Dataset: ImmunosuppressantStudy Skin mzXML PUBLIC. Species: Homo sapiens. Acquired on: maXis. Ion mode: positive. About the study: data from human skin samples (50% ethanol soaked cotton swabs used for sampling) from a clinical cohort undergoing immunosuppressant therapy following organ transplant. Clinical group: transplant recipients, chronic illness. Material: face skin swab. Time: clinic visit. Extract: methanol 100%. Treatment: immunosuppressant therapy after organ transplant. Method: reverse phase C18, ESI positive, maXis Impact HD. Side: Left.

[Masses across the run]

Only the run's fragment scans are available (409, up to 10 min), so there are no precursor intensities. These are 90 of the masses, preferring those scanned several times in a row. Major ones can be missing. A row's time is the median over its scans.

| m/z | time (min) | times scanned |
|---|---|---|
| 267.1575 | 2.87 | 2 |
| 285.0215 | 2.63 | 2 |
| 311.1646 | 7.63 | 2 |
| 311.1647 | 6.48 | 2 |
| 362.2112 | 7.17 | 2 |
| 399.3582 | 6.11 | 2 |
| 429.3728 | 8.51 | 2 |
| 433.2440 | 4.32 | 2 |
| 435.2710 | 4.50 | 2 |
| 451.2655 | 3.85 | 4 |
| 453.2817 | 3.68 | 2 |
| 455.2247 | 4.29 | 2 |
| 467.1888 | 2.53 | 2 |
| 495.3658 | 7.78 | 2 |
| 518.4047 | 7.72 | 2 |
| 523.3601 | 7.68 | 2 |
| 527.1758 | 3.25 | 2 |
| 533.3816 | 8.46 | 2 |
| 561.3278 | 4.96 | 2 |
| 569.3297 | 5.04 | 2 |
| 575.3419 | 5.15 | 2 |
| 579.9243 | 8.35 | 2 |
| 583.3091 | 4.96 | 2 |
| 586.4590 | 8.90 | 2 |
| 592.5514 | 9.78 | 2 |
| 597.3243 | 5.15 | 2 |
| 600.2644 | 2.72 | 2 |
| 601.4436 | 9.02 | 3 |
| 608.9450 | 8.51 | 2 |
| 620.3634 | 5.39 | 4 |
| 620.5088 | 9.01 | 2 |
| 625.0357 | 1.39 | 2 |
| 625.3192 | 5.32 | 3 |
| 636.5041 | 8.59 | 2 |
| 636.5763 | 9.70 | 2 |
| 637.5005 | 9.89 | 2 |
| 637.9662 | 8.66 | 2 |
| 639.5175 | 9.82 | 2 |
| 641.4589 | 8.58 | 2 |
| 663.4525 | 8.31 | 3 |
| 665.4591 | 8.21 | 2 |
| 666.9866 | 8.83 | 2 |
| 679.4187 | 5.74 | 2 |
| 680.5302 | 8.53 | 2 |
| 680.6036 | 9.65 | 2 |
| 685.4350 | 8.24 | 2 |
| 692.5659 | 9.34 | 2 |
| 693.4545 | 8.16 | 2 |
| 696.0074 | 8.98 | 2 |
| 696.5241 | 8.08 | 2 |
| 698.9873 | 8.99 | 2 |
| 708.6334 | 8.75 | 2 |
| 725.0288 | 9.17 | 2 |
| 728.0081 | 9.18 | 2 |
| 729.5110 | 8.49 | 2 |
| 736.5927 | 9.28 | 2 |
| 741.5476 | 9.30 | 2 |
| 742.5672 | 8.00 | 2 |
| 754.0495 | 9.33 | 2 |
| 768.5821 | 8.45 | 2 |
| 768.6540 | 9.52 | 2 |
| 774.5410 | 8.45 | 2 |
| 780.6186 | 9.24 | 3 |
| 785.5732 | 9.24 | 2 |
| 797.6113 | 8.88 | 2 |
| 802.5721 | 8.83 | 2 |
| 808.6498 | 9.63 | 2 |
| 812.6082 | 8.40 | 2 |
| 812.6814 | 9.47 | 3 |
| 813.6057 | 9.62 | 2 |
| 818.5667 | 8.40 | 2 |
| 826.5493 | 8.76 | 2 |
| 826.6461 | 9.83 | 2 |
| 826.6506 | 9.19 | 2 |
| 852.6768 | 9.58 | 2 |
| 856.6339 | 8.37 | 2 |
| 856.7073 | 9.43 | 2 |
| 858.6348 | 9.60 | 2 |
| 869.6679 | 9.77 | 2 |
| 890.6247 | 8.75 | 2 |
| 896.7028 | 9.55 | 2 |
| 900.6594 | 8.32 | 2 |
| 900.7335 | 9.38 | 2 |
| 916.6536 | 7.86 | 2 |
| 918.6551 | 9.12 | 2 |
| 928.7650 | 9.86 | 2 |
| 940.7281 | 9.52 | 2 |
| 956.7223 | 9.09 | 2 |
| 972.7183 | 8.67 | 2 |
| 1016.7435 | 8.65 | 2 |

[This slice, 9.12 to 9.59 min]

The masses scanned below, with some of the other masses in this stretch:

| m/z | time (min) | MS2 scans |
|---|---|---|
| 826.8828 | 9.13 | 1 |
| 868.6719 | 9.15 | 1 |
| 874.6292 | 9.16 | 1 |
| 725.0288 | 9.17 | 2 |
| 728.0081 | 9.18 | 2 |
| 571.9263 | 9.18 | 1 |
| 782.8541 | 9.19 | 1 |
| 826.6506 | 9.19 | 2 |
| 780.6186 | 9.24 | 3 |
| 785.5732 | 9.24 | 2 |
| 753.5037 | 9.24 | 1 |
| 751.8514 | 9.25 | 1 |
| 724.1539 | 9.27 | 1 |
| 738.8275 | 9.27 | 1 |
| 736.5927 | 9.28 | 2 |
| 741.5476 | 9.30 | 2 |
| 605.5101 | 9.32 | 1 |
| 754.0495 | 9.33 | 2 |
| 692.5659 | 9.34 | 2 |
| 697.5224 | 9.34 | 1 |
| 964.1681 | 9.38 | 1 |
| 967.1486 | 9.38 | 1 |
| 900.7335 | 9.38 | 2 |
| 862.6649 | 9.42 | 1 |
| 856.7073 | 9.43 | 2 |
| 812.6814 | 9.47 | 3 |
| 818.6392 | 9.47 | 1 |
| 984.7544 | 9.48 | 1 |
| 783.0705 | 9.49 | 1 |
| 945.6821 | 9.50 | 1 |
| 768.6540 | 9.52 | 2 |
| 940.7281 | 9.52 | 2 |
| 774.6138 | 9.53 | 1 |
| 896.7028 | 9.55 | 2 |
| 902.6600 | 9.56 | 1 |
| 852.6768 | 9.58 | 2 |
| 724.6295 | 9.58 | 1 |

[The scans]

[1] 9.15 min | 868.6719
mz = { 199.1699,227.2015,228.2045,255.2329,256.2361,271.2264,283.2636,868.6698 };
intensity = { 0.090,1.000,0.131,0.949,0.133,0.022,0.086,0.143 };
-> Likely formula C46H90O13 ([M+NH4]+, ion C46H94NO13+). Confidence 0.93.
Assigned peaks:
199.1699 C12H23O2+
227.2015 C14H27O2+
255.2329 C16H31O2+
283.2636 C18H35O2+
868.6698 C46H94NO13+ (precursor)
Ranked candidates for C46H90O13 [M+NH4]+:
CCCCCCCCCCCCCC(=O)OCCOCCOCCOCCOCCOCCOCCOCCOCCOCCOC(=O)CCCCCCCCCCC (in silico) 22%
none of these 78%

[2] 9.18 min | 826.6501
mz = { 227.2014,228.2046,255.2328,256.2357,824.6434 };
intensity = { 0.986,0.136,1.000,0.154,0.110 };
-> Tentative composition C44H90NO12+. The selected precursor is its M+2 isotope peak. Confidence 0.59.

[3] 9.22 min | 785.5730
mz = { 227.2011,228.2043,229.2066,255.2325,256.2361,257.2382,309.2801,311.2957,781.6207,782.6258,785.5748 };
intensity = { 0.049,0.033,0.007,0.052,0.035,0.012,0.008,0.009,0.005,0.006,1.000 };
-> Likely formula C42H82O11 ([M+Na]+, ion C42H82NaO11+). Confidence 0.91. Likely class: Glycerolipids. This ion alone may not settle the call.
Assigned peaks:
227.2011 C14H27O2+
255.2325 C16H31O2+
309.2801 C20H37O2+
311.2957 C20H39O2+
785.5748 C42H82NaO11+ (precursor)

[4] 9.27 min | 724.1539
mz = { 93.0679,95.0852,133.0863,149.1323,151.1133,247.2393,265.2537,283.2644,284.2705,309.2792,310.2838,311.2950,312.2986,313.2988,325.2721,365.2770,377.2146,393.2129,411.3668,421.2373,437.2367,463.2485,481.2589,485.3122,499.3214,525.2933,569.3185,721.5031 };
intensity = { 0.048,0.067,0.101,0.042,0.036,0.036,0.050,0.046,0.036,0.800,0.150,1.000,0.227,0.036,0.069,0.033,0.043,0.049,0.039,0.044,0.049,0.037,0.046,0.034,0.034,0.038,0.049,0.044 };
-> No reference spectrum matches. No confident formula. Fragments with one fitting formula: 133.0863 C6H13O3+, 95.0852 C7H11+.

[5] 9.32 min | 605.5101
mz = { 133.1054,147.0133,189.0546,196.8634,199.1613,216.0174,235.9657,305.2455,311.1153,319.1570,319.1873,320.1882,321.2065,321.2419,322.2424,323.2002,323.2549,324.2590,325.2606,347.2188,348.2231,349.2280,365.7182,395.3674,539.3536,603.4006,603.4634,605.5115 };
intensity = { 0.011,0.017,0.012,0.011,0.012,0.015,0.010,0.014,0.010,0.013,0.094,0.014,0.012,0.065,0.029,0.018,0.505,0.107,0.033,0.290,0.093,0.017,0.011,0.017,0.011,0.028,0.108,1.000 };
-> Likely formula C36H70O5 ([M+Na]+, ion C36H70NaO5+). This ion alone may not settle the call. Confidence 0.86.
Assigned peaks:
323.2549 C18H36NaO3+
605.5115 C36H70NaO5+ (precursor)

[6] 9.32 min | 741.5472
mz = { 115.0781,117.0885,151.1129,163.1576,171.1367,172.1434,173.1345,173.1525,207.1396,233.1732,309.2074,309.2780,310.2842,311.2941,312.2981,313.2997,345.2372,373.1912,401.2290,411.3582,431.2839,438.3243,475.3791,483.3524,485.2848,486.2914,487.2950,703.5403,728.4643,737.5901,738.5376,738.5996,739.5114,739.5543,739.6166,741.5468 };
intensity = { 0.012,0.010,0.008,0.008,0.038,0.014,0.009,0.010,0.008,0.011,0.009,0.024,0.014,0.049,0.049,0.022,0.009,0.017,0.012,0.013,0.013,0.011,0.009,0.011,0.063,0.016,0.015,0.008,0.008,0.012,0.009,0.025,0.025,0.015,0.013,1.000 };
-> The ion is C40H78NaO10+. This ion alone may not settle the call.

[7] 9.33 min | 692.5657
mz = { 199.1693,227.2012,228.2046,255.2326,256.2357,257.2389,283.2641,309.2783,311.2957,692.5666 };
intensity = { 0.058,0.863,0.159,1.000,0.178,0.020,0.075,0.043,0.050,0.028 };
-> Likely formula C38H74O9 ([M+NH4]+, ion C38H78NO9+). Confidence 0.92.
Assigned peaks:
199.1693 C12H23O2+
227.2012 C14H27O2+
255.2326 C16H31O2+
283.2641 C18H35O2+
309.2783 C20H37O2+
311.2957 C20H39O2+
692.5666 C38H78NO9+ (precursor)
Ranked candidates for C38H74O9 [M+NH4]+:
CCCCCCCCCCCCCC(=O)OCCOCCOCCOCCOCCOCCOC(=O)CCCCCCCCCCC (in silico) 22%
none of these 78%

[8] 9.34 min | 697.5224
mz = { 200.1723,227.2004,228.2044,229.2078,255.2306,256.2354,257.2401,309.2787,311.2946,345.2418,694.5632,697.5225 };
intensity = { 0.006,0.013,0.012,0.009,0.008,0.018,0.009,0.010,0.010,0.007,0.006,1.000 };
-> Appears at about the same time as scan 7, and the two masses fit one molecule, C38H74O9, as [M+NH4]+ there and [M+Na]+ here. So this ion is probably C38H74NaO9+.

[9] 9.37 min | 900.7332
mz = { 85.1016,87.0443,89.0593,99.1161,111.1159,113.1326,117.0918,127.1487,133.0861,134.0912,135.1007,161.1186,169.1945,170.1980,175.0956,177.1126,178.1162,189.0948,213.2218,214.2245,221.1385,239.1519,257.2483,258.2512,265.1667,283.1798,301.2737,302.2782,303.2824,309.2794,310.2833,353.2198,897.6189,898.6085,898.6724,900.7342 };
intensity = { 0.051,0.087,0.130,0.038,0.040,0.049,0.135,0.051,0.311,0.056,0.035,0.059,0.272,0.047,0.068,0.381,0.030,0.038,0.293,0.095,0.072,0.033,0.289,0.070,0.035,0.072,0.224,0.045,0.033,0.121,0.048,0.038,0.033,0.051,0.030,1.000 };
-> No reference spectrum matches. No confident formula. Fragments with one fitting formula: 169.1945 C12H25+, 135.1007 C6H15O3+, 127.1487 C9H19+, 117.0918 C6H13O2+, 113.1326 C8H17+, 111.1159 C8H15+, 99.1161 C7H15+, 89.0593 C4H9O2+, 87.0443 C4H7O2+, 85.1016 C6H13+.

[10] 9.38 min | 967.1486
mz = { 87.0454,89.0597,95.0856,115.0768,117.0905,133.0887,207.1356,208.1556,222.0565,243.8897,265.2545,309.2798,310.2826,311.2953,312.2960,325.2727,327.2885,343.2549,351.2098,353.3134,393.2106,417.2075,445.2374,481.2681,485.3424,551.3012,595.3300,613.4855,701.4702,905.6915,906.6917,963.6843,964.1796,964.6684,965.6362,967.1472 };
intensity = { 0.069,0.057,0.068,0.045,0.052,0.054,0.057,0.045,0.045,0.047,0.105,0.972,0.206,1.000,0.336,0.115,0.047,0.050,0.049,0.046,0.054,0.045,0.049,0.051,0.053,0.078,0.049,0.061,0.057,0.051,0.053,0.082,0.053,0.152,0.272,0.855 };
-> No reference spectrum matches. No confident formula. Fragments with one fitting formula: 95.0856 C7H11+, 89.0597 C4H9O2+.

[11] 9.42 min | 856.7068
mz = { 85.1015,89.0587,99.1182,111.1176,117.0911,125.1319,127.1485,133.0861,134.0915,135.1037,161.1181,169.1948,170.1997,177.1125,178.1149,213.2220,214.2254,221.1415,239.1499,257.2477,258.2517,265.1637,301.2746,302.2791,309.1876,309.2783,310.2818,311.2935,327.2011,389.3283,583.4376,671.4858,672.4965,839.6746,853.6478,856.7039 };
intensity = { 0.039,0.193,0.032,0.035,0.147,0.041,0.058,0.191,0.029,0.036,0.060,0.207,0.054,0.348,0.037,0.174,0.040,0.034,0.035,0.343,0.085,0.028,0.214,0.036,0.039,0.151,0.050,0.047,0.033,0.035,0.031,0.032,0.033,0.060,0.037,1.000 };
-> Likely formula C46H94O12 ([M+NH4]+, ion C46H98NO12+). Confidence 0.89.
Assigned peaks:
85.1015 C6H13+
111.1176 C8H15+
117.0911 C6H13O2+
125.1319 C9H17+
127.1485 C9H19+
161.1181 C8H17O3+
169.1948 C12H25+
213.2220 C14H29O+
239.1499 C10H23O6+
257.2477 C16H33O2+
265.1637 C12H25O6+
301.2746 C18H37O3+
309.2783 C20H37O2+
311.2935 C20H39O2+
327.2011 C14H31O8+
856.7039 C46H98NO12+ (precursor)

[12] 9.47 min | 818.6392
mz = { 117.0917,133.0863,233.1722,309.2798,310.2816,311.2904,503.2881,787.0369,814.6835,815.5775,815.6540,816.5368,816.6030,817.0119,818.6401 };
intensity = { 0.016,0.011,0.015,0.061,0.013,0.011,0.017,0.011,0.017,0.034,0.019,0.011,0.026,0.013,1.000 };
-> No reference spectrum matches. No confident formula. Fragments with one fitting formula: 133.0863 C6H13O3+, 117.0917 C6H13O2+.

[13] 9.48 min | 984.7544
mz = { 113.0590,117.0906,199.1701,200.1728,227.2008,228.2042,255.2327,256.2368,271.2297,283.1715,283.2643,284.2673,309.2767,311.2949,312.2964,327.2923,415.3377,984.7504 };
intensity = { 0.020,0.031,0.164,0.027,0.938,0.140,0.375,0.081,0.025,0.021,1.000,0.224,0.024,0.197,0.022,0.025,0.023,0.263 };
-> Tentatively CCCCCCCCCCCCCCCC(=O)OCCOCCOCCOCCOCCOCCOCCOCCOCCOCCOCCOCCOC(=O)CCCCCCCCCCC or a related isomer (C52H102O15, [M+NH4]+). Confidence 0.66.
Assigned peaks:
199.1701 C12H23O2+
227.2008 C14H27O2+
255.2327 C16H31O2+
283.2643 C18H35O2+
311.2949 C20H39O2+
984.7504 C52H106NO15+ (precursor)

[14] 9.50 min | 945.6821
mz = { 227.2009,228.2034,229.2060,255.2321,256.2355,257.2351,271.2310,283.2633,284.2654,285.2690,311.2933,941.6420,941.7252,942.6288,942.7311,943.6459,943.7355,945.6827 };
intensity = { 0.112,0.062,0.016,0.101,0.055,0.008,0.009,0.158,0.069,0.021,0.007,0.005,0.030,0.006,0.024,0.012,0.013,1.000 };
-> Tentatively CCCCCCCCCCCCCCCC(=O)OCCOCCOCCOCCOCCOCCOCCOCCOCCOCCOCCOC(=O)CCCCCCCCCCC or a related isomer (C50H98O14, [M+Na]+). Confidence 0.57. Likely class: Glycerolipids. This ion alone may not settle the call.
Assigned peaks:
227.2009 C14H27O2+
255.2321 C16H31O2+
283.2633 C18H35O2+
311.2933 C20H39O2+
945.6827 C50H98NaO14+ (precursor)

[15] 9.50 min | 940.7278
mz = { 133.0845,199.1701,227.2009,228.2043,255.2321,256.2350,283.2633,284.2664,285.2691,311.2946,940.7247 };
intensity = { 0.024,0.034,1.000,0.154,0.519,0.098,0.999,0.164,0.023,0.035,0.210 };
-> Comes out with scan 14, and the two masses fit one molecule, C50H98O14, as [M+Na]+ there and [M+NH4]+ here. Tentatively CCCCCCCCCCCCCCCC(=O)OCCOCCOCCOCCOCCOCCOCCOCCOCCOCCOCCOC(=O)CCCCCCCCCCC or a related isomer (C50H98O14, [M+NH4]+). Confidence 0.62. Likely class: Glycerolipids.
Assigned peaks:
227.2009 C14H27O2+
255.2321 C16H31O2+
283.2633 C18H35O2+
940.7247 C50H102NO14+ (precursor)

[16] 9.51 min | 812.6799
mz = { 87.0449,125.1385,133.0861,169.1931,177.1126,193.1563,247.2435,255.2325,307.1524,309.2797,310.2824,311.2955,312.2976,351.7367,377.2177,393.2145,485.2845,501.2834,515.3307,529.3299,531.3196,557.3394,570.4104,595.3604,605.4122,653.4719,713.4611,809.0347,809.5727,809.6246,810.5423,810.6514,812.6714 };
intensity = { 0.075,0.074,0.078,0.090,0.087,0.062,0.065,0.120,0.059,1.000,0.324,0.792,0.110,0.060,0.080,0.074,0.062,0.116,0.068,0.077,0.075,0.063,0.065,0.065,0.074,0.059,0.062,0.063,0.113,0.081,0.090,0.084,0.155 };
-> Likely formula C44H90O11 ([M+NH4]+, ion C44H94NO11+). This scan alone may not settle the call. Confidence 0.85.
Assigned peaks:
87.0449 C4H7O2+
247.2435 C18H31+
255.2325 C16H31O2+
307.1524 C17H23O5+
309.2797 C20H37O2+
311.2955 C20H39O2+
377.2177 C18H33O8+
Ranked candidates for C44H90O11 [M+NH4]+:
CCCCCCCCCCCCOCCOCCOCCOCCOCCOCCOCCOCCOCCOCCOCCCCCCCCCCCC 39%
none of these 61%

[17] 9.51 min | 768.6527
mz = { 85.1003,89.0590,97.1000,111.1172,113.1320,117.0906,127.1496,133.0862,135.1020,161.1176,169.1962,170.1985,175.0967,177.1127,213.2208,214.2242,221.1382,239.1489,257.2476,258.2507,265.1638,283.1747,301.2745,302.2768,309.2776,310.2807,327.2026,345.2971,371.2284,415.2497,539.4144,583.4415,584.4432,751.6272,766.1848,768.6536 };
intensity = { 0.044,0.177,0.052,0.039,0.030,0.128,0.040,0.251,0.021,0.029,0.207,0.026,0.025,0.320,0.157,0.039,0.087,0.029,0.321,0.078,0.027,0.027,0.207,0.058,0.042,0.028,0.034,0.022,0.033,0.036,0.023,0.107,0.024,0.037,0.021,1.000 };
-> Likely formula C42H86O10 ([M+NH4]+, ion C42H90NO10+). Confidence 0.95. Likely class: Organooxygen compounds.
Assigned peaks:
85.1003 C6H13+
111.1172 C8H15+
113.1320 C8H17+
117.0906 C6H13O2+
135.1020 C6H15O3+
161.1176 C8H17O3+
169.1962 C12H25+
175.0967 C8H15O4+
213.2208 C14H29O+
239.1489 C10H23O6+
257.2476 C16H33O2+
265.1638 C12H25O6+
283.1747 C12H27O7+
301.2745 C18H37O3+
309.2776 C20H37O2+
327.2026 C14H31O8+
371.2284 C16H35O9+
539.4144 C28H59O9+
583.4415 C30H63O10+
751.6272 C42H87O10+
768.6536 C42H90NO10+ (precursor)
Ranked candidates for C42H86O10 [M+NH4]+:
CCCCCCCCCCCCOCCOCCOCCOCCOCCOCCOCCOCCOCCOCCCCCCCCCCCC 48%
CCCCCCCCCCCCCCCCCCCCCCCCOCCOCCOCCOCCOCCOCCOCCOCCOCCO 5%
none of these 47%

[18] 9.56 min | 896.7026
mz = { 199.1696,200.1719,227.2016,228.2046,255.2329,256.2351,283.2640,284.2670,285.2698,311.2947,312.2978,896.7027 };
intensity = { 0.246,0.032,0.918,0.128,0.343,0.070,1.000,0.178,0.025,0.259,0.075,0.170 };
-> Tentatively CCCCCCCCCCCCCCCC(=O)OCCOCCOCCOCCOCCOCCOCCOCCOCCOCCOC(=O)CCCCCCCCCCC or a related isomer (C48H94O13, [M+NH4]+). Confidence 0.51.
Assigned peaks:
199.1696 C12H23O2+
227.2016 C14H27O2+
255.2329 C16H31O2+
283.2640 C18H35O2+
311.2947 C20H39O2+
896.7027 C48H98NO13+ (precursor)
Ranked candidates for C48H94O13 [M+NH4]+:
CCCCCCCCCCCCCCCC(=O)OCCOCCOCCOCCOCCOCCOCCOCCOCCOCCOC(=O)CCCCCCCCCCC 33%
CCCCCCCCCCCCCCCCCC(=O)OCCOCCOCCOCCOCCOCCOCCOCCOCCOCCOC(=O)CCCCCCCCC 29%
none of these 38%

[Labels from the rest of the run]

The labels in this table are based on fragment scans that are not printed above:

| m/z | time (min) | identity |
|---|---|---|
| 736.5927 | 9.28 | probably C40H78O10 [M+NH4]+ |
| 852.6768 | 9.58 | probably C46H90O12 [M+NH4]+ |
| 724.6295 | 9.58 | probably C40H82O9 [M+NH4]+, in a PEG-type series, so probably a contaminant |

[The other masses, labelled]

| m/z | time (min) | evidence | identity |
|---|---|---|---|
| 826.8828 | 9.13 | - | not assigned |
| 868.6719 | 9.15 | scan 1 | probably C46H90O13 [M+NH4]+ |
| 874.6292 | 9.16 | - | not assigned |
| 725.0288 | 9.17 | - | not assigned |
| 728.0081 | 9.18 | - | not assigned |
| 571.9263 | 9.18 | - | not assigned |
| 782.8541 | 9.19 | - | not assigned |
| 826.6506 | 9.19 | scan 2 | perhaps an isotope peak of C44H90NO12+ |
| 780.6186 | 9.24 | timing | probably [M+NH4]+ of the molecule that gives 785.5732 (C42H82O11) |
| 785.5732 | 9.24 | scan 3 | probably C42H82O11 [M+Na]+ |
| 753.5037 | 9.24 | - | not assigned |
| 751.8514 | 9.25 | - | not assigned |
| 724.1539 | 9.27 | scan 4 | not assigned |
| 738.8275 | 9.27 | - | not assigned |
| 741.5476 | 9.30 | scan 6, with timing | probably [M+Na]+ of the molecule that gives 736.5927 (C40H78O10) |
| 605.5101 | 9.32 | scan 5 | probably C36H70O5 [M+Na]+ |
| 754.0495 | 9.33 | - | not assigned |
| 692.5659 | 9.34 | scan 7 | probably C38H74O9 [M+NH4]+ |
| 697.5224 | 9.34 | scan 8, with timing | probably [M+Na]+ of the molecule that gives 692.5659 (C38H74O9) |
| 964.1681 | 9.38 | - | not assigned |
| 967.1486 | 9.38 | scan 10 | not assigned |
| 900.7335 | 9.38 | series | likely an ethoxylated polymer, in a series 44.026 Da apart in neutral mass |
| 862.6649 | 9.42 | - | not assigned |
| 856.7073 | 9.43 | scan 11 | probably C46H94O12 [M+NH4]+, in a PEG-type series, so probably a contaminant |
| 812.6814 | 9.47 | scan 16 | probably C44H90O11 [M+NH4]+, in a PEG-type series, so probably a contaminant |
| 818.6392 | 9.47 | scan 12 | not assigned |
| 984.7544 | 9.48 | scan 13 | tentatively CCCCCCCCCCCCCCCC(=O)OCCOCCOCCOCCOCCOCCOCCOCCOCCOCCOCCOCCOC(=O)CCCCCCCCCCC or an isomer, C52H102O15 [M+NH4]+, usually a lab contaminant |
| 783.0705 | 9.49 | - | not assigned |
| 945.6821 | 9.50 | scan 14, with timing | probably [M+Na]+ of the molecule that gives 940.7281 (C50H98O14), usually a lab contaminant |
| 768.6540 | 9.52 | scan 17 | probably C42H86O10 [M+NH4]+, in a PEG-type series, so probably a contaminant |
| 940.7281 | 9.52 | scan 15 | tentatively CCCCCCCCCCCCCCCC(=O)OCCOCCOCCOCCOCCOCCOCCOCCOCCOCCOCCOC(=O)CCCCCCCCCCC or an isomer, C50H98O14 [M+NH4]+, usually a lab contaminant |
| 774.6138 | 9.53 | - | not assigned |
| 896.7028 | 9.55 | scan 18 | tentatively CCCCCCCCCCCCCCCC(=O)OCCOCCOCCOCCOCCOCCOCCOCCOCCOCCOC(=O)CCCCCCCCCCC or an isomer, C48H94O13 [M+NH4]+, usually a lab contaminant |
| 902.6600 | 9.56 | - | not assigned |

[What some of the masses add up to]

- At 9.24 min, 2 masses probably come from one molecule, C42H82O11: 785.5732 [M+Na]+ and 780.6186 [M+NH4]+.
- At 9.28 min, 2 masses probably come from one molecule, C40H78O10: 736.5927 [M+NH4]+ and 741.5476 [M+Na]+.
- At 9.34 min, 2 masses probably come from one molecule, C38H74O9: 692.5659 [M+NH4]+ and 697.5224 [M+Na]+.
- At 9.52 min, 2 masses probably come from one molecule, tentatively CCCCCCCCCCCCCCCC(=O)OCCOCCOCCOCCOCCOCCOCCOCCOCCOCCOCCOC(=O)CCCCCCCCCCC or an isomer (C50H98O14), usually a lab contaminant: 940.7281 [M+NH4]+ and 945.6821 [M+Na]+.